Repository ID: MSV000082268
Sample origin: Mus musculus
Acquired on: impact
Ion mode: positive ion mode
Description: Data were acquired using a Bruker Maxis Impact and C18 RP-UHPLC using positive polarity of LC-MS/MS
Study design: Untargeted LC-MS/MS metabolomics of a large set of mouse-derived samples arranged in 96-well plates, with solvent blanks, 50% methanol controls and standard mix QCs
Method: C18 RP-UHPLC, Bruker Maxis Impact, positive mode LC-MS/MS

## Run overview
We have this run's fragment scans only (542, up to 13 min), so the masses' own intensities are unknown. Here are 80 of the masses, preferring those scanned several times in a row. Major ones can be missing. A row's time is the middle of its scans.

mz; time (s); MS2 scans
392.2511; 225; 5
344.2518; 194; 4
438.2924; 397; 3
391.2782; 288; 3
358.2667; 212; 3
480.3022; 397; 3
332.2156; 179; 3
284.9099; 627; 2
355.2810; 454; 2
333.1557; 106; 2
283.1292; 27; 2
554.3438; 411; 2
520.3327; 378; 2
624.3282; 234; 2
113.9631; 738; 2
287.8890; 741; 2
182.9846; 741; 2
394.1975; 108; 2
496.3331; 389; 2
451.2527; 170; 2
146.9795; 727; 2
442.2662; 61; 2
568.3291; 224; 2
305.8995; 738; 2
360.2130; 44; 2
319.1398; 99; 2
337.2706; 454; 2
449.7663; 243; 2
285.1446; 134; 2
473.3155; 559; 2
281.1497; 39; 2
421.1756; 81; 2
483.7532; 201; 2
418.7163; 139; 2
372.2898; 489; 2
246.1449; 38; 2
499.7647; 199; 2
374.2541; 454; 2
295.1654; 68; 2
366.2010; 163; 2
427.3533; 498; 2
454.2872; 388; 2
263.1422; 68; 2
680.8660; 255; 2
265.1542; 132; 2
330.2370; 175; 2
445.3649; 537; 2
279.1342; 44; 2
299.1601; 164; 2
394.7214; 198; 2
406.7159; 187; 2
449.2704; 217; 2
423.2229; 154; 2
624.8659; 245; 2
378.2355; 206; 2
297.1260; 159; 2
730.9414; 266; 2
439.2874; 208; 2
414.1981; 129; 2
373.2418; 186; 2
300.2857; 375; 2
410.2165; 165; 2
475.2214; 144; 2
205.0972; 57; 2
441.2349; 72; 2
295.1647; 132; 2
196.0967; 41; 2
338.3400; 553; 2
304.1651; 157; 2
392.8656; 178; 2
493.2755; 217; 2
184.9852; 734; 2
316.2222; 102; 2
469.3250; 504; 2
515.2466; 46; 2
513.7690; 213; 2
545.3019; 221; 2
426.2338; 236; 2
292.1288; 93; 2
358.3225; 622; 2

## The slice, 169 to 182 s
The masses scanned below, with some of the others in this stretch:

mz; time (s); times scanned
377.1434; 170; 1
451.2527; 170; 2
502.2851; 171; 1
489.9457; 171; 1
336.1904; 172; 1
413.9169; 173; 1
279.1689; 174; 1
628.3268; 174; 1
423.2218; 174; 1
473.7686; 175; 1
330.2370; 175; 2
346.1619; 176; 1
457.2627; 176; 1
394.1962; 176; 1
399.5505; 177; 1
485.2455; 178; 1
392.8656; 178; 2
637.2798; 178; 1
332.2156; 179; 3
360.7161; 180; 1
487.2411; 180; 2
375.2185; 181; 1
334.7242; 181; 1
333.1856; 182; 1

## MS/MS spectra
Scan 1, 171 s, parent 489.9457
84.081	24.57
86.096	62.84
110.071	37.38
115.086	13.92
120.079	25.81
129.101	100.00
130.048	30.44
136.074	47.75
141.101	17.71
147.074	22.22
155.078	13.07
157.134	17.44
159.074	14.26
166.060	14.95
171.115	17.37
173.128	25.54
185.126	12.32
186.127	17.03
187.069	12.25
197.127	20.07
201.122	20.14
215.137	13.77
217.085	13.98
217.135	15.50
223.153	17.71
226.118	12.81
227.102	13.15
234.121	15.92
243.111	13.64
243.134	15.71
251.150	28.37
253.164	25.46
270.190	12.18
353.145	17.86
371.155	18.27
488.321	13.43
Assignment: Fragments with one fitting formula: 147.074 C5H11N2O3+, 115.086 C5H11N2O+, 86.096 C5H12N+, 84.081 C5H10N+. Often a marker: 86.096 (leucine or isoleucine immonium), 84.081 (lysine or pipecolate immonium); isomers are possible.

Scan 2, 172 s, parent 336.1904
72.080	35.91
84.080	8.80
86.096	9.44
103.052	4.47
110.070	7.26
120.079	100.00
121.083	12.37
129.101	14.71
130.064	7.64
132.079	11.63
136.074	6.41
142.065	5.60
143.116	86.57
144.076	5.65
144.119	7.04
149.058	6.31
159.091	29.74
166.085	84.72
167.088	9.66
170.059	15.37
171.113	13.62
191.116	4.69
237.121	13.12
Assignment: [M+H]+ of C17H25N3O4; a weak lead is Val-Ala-Phe, CC(NC(=O)C(N)C(C)C)C(=O)NC(Cc1ccccc1)C(=O)O or something close to it. Likely class: Polypeptides.
Assigned peaks:
72.080: C4H10N+
84.080: C5H10N+
86.096: C5H12N+
110.070: C5H8N3+
130.064: C9H8N+
132.079: C9H10N+
136.074: C8H10NO+
142.065: C10H8N+
143.116: C7H15N2O+
144.076: C5H10N3O2+
149.058: C9H9O2+
159.091: C10H11N2+
166.085: C9H12NO2+
170.059: C11H8NO+
171.113: C8H15N2O2+
191.116: C11H15N2O+
237.121: C12H17N2O3+ loss of C5H9NO

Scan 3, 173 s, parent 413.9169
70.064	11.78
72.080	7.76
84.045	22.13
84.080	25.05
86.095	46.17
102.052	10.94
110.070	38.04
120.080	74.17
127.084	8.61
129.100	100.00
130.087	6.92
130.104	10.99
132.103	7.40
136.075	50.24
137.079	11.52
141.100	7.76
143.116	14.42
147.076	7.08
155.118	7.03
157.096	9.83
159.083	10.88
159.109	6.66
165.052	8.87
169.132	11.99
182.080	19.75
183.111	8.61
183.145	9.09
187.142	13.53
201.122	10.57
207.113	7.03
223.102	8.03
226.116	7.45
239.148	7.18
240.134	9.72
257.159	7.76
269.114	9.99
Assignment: Fragments with one fitting formula: 155.118 C8H15N2O+, 130.087 C6H12NO2+, 86.095 C5H12N+, 84.080 C5H10N+, 84.045 C4H6NO+, 72.080 C4H10N+, 70.064 C4H8N+. Often a marker: 86.095 (leucine or isoleucine immonium), 84.080 (lysine or pipecolate immonium), 84.045 (glutamate or glutamine fragment); isomers are possible.

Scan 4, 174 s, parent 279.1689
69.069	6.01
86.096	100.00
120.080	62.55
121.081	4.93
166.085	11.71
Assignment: Likely H-Ile-Phe, CCC(C)C(N)C(=O)NC(Cc1ccccc1)C(=O)O or a close isomer (C15H22N2O3, [M+H]+). Likely class: Carboxylic acids and derivatives.
Assigned peaks:
69.069: C5H9+
86.096: C5H12N+
166.085: C9H12NO2+
Possible structures for C15H22N2O3 [M+H]+ (probability):
H-Ile-Phe, CCC(C)C(N)C(=O)NC(Cc1ccccc1)C(=O)O (0.35)
H-Leu-Phe-OH, CC(C)CC(N)C(=O)NC(Cc1ccccc1)C(=O)O (0.22)
not listed (0.43)

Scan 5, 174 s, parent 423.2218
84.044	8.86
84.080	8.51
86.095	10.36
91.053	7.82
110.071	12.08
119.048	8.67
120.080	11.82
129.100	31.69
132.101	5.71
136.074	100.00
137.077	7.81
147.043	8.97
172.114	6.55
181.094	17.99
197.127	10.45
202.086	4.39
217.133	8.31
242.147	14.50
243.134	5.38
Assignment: [M+H]+ of C20H30N4O6; a weak lead is Tyr-Gln-Leu, CC(C)CC(NC(=O)C(CCC(N)=O)NC(=O)C(N)Cc1ccc(O)cc1)C(=O)O or something close to it. Likely class: Carboxylic acids and derivatives.
Assigned peaks:
84.044: C4H6NO+
84.080: C5H10N+
86.095: C5H12N+
91.053: C7H7+
110.071: C5H8N3+
119.048: C8H7O+
132.101: C6H14NO2+
136.074: C8H10NO+
147.043: C9H7O2+
197.127: C10H17N2O2+
202.086: C12H12NO2+
217.133: C13H17N2O+
242.147: C11H20N3O3+
243.134: C11H19N2O4+
Possible structures for C20H30N4O6 [M+H]+ (probability):
Tyr-Gln-Leu, CC(C)CC(NC(=O)C(CCC(N)=O)NC(=O)C(N)Cc1ccc(O)cc1)C(=O)O (0.33)
Tyr-Gln-Ile, CCC(C)C(NC(=O)C(CCC(N)=O)NC(=O)C(N)Cc1ccc(O)cc1)C(=O)O (0.11)
not listed (0.56)

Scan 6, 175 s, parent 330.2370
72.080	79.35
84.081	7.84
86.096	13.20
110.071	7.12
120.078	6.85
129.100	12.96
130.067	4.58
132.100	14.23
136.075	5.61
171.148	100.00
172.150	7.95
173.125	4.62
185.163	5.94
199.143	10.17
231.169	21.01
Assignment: Likely formula C16H31N3O4 ([M+H]+, ion C16H32N3O4+).
Assigned peaks:
72.080: C4H10N+
84.081: C5H10N+
86.096: C5H12N+
110.071: C5H8N3+
132.100: C6H14NO2+
136.075: C8H10NO+
171.148: C9H19N2O+
185.163: C10H21N2O+
199.143: C10H19N2O2+
231.169: C11H23N2O3+ loss of C5H9NO
Possible structures for C16H31N3O4 [M+H]+ (probability):
Val-Val-Leu, CC(C)CC(NC(=O)C(NC(=O)C(N)C(C)C)C(C)C)C(=O)O (0.29)
Val-Val-Ile, CCC(C)C(NC(=O)C(NC(=O)C(N)C(C)C)C(C)C)C(=O)O (0.18)
not listed (0.53)

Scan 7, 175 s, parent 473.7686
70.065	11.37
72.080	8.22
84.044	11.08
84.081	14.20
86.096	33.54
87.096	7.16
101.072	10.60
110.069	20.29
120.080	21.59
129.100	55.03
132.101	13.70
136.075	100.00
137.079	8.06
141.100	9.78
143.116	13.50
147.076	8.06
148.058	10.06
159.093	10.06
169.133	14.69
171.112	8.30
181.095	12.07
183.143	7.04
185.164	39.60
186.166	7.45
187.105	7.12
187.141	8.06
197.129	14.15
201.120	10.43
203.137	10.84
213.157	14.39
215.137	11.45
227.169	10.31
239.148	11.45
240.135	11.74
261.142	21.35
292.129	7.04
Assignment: Fragments with one fitting formula: 101.072 C4H9N2O+, 86.096 C5H12N+, 84.081 C5H10N+, 84.044 C4H6NO+, 72.080 C4H10N+, 70.065 C4H8N+. Often a marker: 86.096 (leucine or isoleucine immonium); isomers are possible.

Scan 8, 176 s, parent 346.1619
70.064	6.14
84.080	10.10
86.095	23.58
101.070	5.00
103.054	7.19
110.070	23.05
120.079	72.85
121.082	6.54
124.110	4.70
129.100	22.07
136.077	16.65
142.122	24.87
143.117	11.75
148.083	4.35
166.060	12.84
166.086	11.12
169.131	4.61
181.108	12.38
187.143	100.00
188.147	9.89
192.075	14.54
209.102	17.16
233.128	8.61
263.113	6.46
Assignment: Fragments with one fitting formula: 103.054 C8H7+, 101.070 C4H9N2O+, 86.095 C5H12N+, 84.080 C5H10N+, 70.064 C4H8N+. Often a marker: 86.095 (leucine or isoleucine immonium); isomers are possible. Candidate ion formulas, none certain: C15H28N3O2S2+ 0.13.

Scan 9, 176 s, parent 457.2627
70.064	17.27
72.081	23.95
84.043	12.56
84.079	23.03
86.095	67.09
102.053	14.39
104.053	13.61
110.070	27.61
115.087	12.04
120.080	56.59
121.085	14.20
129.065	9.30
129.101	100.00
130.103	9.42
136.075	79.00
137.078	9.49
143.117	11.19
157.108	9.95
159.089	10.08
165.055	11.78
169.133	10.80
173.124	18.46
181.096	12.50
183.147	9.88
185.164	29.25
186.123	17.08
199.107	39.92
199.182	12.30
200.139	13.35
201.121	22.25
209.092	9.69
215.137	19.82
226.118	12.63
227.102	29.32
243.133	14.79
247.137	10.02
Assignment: Composition C21H37N4O7+; not identified further. A better scan would help confirm this.
Assigned peaks:
70.064: C4H8N+
72.081: C4H10N+
84.043: C4H6NO+
84.079: C5H10N+
86.095: C5H12N+
110.070: C5H8N3+
115.087: C5H11N2O+
129.065: C5H9N2O2+
136.075: C8H10NO+
143.117: C7H15N2O+
157.108: C6H13N4O+
169.133: C9H17N2O+
181.096: C9H13N2O2+
183.147: C10H19N2O+
185.164: C10H21N2O+
186.123: C8H16N3O2+
199.107: C9H15N2O3+
200.139: C9H18N3O2+
201.121: C9H17N2O3+
209.092: C10H13N2O3+
215.137: C10H19N2O3+
226.118: C10H16N3O3+
227.102: C10H15N2O4+
243.133: C11H19N2O4+
247.137: C9H19N4O4+

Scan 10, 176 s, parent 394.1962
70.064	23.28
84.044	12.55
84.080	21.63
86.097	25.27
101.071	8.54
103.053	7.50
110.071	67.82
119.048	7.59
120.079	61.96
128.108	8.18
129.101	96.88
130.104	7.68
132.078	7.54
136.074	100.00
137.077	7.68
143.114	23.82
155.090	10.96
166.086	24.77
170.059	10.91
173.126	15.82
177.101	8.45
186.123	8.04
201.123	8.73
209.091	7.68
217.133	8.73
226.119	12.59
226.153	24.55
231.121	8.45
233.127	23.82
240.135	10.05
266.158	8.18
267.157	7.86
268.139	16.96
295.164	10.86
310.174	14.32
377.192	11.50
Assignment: Likely Glu-Val-Phe, CC(C)C(NC(=O)C(N)CCC(=O)O)C(=O)NC(Cc1ccccc1)C(=O)O or a close isomer (C19H27N3O6, [M+H]+). A better scan would help confirm this.
Assigned peaks:
70.064: C4H8N+
84.044: C4H6NO+
84.080: C5H10N+
86.097: C5H12N+
101.071: C4H9N2O+
103.053: C8H7+
110.071: C5H8N3+
119.048: C8H7O+
128.108: C7H14NO+
136.074: C8H10NO+
166.086: C9H12NO2+
170.059: C11H8NO+
173.126: C8H17N2O2+
177.101: C10H13N2O+
186.123: C8H16N3O2+
201.123: C9H17N2O3+
209.091: C10H13N2O3+
217.133: C13H17N2O+
226.153: C11H20N3O2+
231.121: C11H19O5+
233.127: C13H17N2O2+
266.158: C11H24NO6+
267.157: C15H23O4+
295.164: C15H23N2O4+ loss of C4H5NO2
310.174: C15H24N3O4+ loss of C4H4O2

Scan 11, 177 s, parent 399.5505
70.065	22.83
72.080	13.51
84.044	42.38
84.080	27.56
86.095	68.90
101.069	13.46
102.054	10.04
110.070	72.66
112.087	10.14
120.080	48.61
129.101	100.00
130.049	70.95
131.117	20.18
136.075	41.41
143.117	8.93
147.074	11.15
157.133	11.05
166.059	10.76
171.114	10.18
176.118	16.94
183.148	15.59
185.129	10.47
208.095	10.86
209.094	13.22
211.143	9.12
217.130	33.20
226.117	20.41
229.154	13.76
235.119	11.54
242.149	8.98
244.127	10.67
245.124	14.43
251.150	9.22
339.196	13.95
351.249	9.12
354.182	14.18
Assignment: Fragments with one fitting formula: 130.049 C5H8NO3+, 102.054 C4H8NO2+, 86.095 C5H12N+, 84.080 C5H10N+, 72.080 C4H10N+, 70.065 C4H8N+. Often a marker: 86.095 (leucine or isoleucine immonium), 84.080 (lysine or pipecolate immonium), 70.065 (proline immonium); isomers are possible.

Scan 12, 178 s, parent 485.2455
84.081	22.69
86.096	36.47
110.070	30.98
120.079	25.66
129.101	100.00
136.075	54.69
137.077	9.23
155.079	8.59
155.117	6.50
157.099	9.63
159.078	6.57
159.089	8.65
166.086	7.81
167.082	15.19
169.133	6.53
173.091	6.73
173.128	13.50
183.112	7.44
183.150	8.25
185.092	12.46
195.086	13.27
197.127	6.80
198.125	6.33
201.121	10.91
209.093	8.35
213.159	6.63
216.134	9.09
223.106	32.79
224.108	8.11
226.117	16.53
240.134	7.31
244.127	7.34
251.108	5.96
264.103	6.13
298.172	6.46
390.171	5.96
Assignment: Fragments with one fitting formula: 86.096 C5H12N+, 84.081 C5H10N+. Often a marker: 86.096 (leucine or isoleucine immonium), 84.081 (lysine or pipecolate immonium); isomers are possible.

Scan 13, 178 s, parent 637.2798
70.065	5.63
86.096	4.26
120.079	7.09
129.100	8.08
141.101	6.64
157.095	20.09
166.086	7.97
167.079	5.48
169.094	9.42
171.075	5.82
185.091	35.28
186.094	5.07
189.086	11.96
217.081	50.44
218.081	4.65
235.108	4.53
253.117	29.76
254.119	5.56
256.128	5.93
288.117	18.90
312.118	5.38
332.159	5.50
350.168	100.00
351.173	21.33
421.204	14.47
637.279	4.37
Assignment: Likely formula C28H40N6O11 ([M+H]+, ion C28H41N6O11+). Likely class: Polypeptides. A better scan would help confirm this.
Assigned peaks:
70.065: C4H8N+
86.096: C5H12N+
141.101: C7H13N2O+
166.086: C9H12NO2+
171.075: C7H11N2O3+
185.091: C8H13N2O3+
218.081: C12H12NO3+
235.108: C12H15N2O3+
256.128: C11H18N3O4+
288.117: C11H18N3O6+
312.118: C13H18N3O6+
332.159: C17H22N3O4+
637.279: C28H41N6O11+ (precursor)

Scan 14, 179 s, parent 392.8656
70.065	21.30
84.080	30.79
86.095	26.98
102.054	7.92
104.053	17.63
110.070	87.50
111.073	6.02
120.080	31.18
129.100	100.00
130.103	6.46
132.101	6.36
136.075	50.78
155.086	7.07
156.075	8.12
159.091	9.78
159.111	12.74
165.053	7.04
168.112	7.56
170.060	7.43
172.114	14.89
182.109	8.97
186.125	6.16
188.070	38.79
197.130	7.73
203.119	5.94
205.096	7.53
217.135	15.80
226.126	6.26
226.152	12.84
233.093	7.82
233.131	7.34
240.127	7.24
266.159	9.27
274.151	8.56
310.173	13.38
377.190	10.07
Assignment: Fragments with one fitting formula: 102.054 C4H8NO2+, 86.095 C5H12N+, 84.080 C5H10N+, 70.065 C4H8N+. Often a marker: 86.095 (leucine or isoleucine immonium), 84.080 (lysine or pipecolate immonium), 70.065 (proline immonium); isomers are possible.

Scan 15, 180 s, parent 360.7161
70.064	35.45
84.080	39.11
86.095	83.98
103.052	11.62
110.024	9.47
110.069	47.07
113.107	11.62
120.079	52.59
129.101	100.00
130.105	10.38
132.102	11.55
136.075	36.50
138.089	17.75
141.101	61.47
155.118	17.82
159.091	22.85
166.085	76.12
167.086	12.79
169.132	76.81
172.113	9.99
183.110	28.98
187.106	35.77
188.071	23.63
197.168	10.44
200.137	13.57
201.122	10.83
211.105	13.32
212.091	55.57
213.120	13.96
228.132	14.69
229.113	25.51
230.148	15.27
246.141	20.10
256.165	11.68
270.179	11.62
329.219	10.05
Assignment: Fragments with one fitting formula: 132.102 C6H14NO2+, 113.107 C6H13N2+, 110.024 C5H4NO2+, 86.095 C5H12N+, 84.080 C5H10N+, 70.064 C4H8N+. Often a marker: 86.095 (leucine or isoleucine immonium), 84.080 (lysine or pipecolate immonium), 70.064 (proline immonium); isomers are possible.

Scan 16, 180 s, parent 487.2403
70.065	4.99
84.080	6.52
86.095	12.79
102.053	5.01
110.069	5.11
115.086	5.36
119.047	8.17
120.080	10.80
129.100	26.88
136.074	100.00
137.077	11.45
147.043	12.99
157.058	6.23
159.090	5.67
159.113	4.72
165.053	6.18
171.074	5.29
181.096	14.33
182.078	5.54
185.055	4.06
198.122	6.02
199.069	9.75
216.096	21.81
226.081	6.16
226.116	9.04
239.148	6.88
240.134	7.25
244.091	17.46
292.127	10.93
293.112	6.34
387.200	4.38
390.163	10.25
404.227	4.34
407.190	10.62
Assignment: Best ion formula, uncertain: C21H35N4O9+. The call may need more than this one scan.
Assigned peaks:
70.065: C4H8N+
84.080: C5H10N+
86.095: C5H12N+
115.086: C5H11N2O+
136.074: C8H10NO+
147.043: C9H7O2+
157.058: C6H9N2O3+
159.090: C10H11N2+
159.113: C7H15N2O2+
171.074: C7H11N2O3+
181.096: C9H13N2O2+
185.055: C7H9N2O4+
198.122: C9H16N3O2+
199.069: C8H11N2O4+
216.096: C8H14N3O4+
226.081: C9H12N3O4+
226.116: C10H16N3O3+
244.091: C9H14N3O5+
292.127: C14H18N3O4+
293.112: C14H17N2O5+
390.163: C19H24N3O6+
404.227: C19H34NO8+ loss of C2HN3O
407.190: C19H27N4O6+

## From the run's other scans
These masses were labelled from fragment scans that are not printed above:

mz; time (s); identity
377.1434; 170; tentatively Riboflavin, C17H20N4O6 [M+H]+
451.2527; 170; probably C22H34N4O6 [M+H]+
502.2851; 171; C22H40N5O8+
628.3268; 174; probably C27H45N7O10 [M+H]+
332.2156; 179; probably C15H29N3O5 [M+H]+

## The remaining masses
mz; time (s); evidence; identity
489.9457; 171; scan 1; not assigned
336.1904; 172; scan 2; tentatively Val-Ala-Phe or an isomer, C17H25N3O4 [M+H]+
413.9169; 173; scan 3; not assigned
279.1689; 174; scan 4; likely H-Ile-Phe or an isomer, C15H22N2O3 [M+H]+
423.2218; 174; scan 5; tentatively Tyr-Gln-Leu or an isomer, C20H30N4O6 [M+H]+
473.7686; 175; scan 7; not assigned
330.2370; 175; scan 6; probably C16H31N3O4 [M+H]+
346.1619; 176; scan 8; not assigned
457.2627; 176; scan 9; probably C21H37N4O7+
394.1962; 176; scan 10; likely Glu-Val-Phe or an isomer, C19H27N3O6 [M+H]+
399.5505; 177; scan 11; not assigned
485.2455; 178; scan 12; not assigned
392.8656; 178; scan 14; not assigned
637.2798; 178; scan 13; probably C28H40N6O11 [M+H]+
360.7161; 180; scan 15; not assigned
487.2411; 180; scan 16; tentatively C21H35N4O9+
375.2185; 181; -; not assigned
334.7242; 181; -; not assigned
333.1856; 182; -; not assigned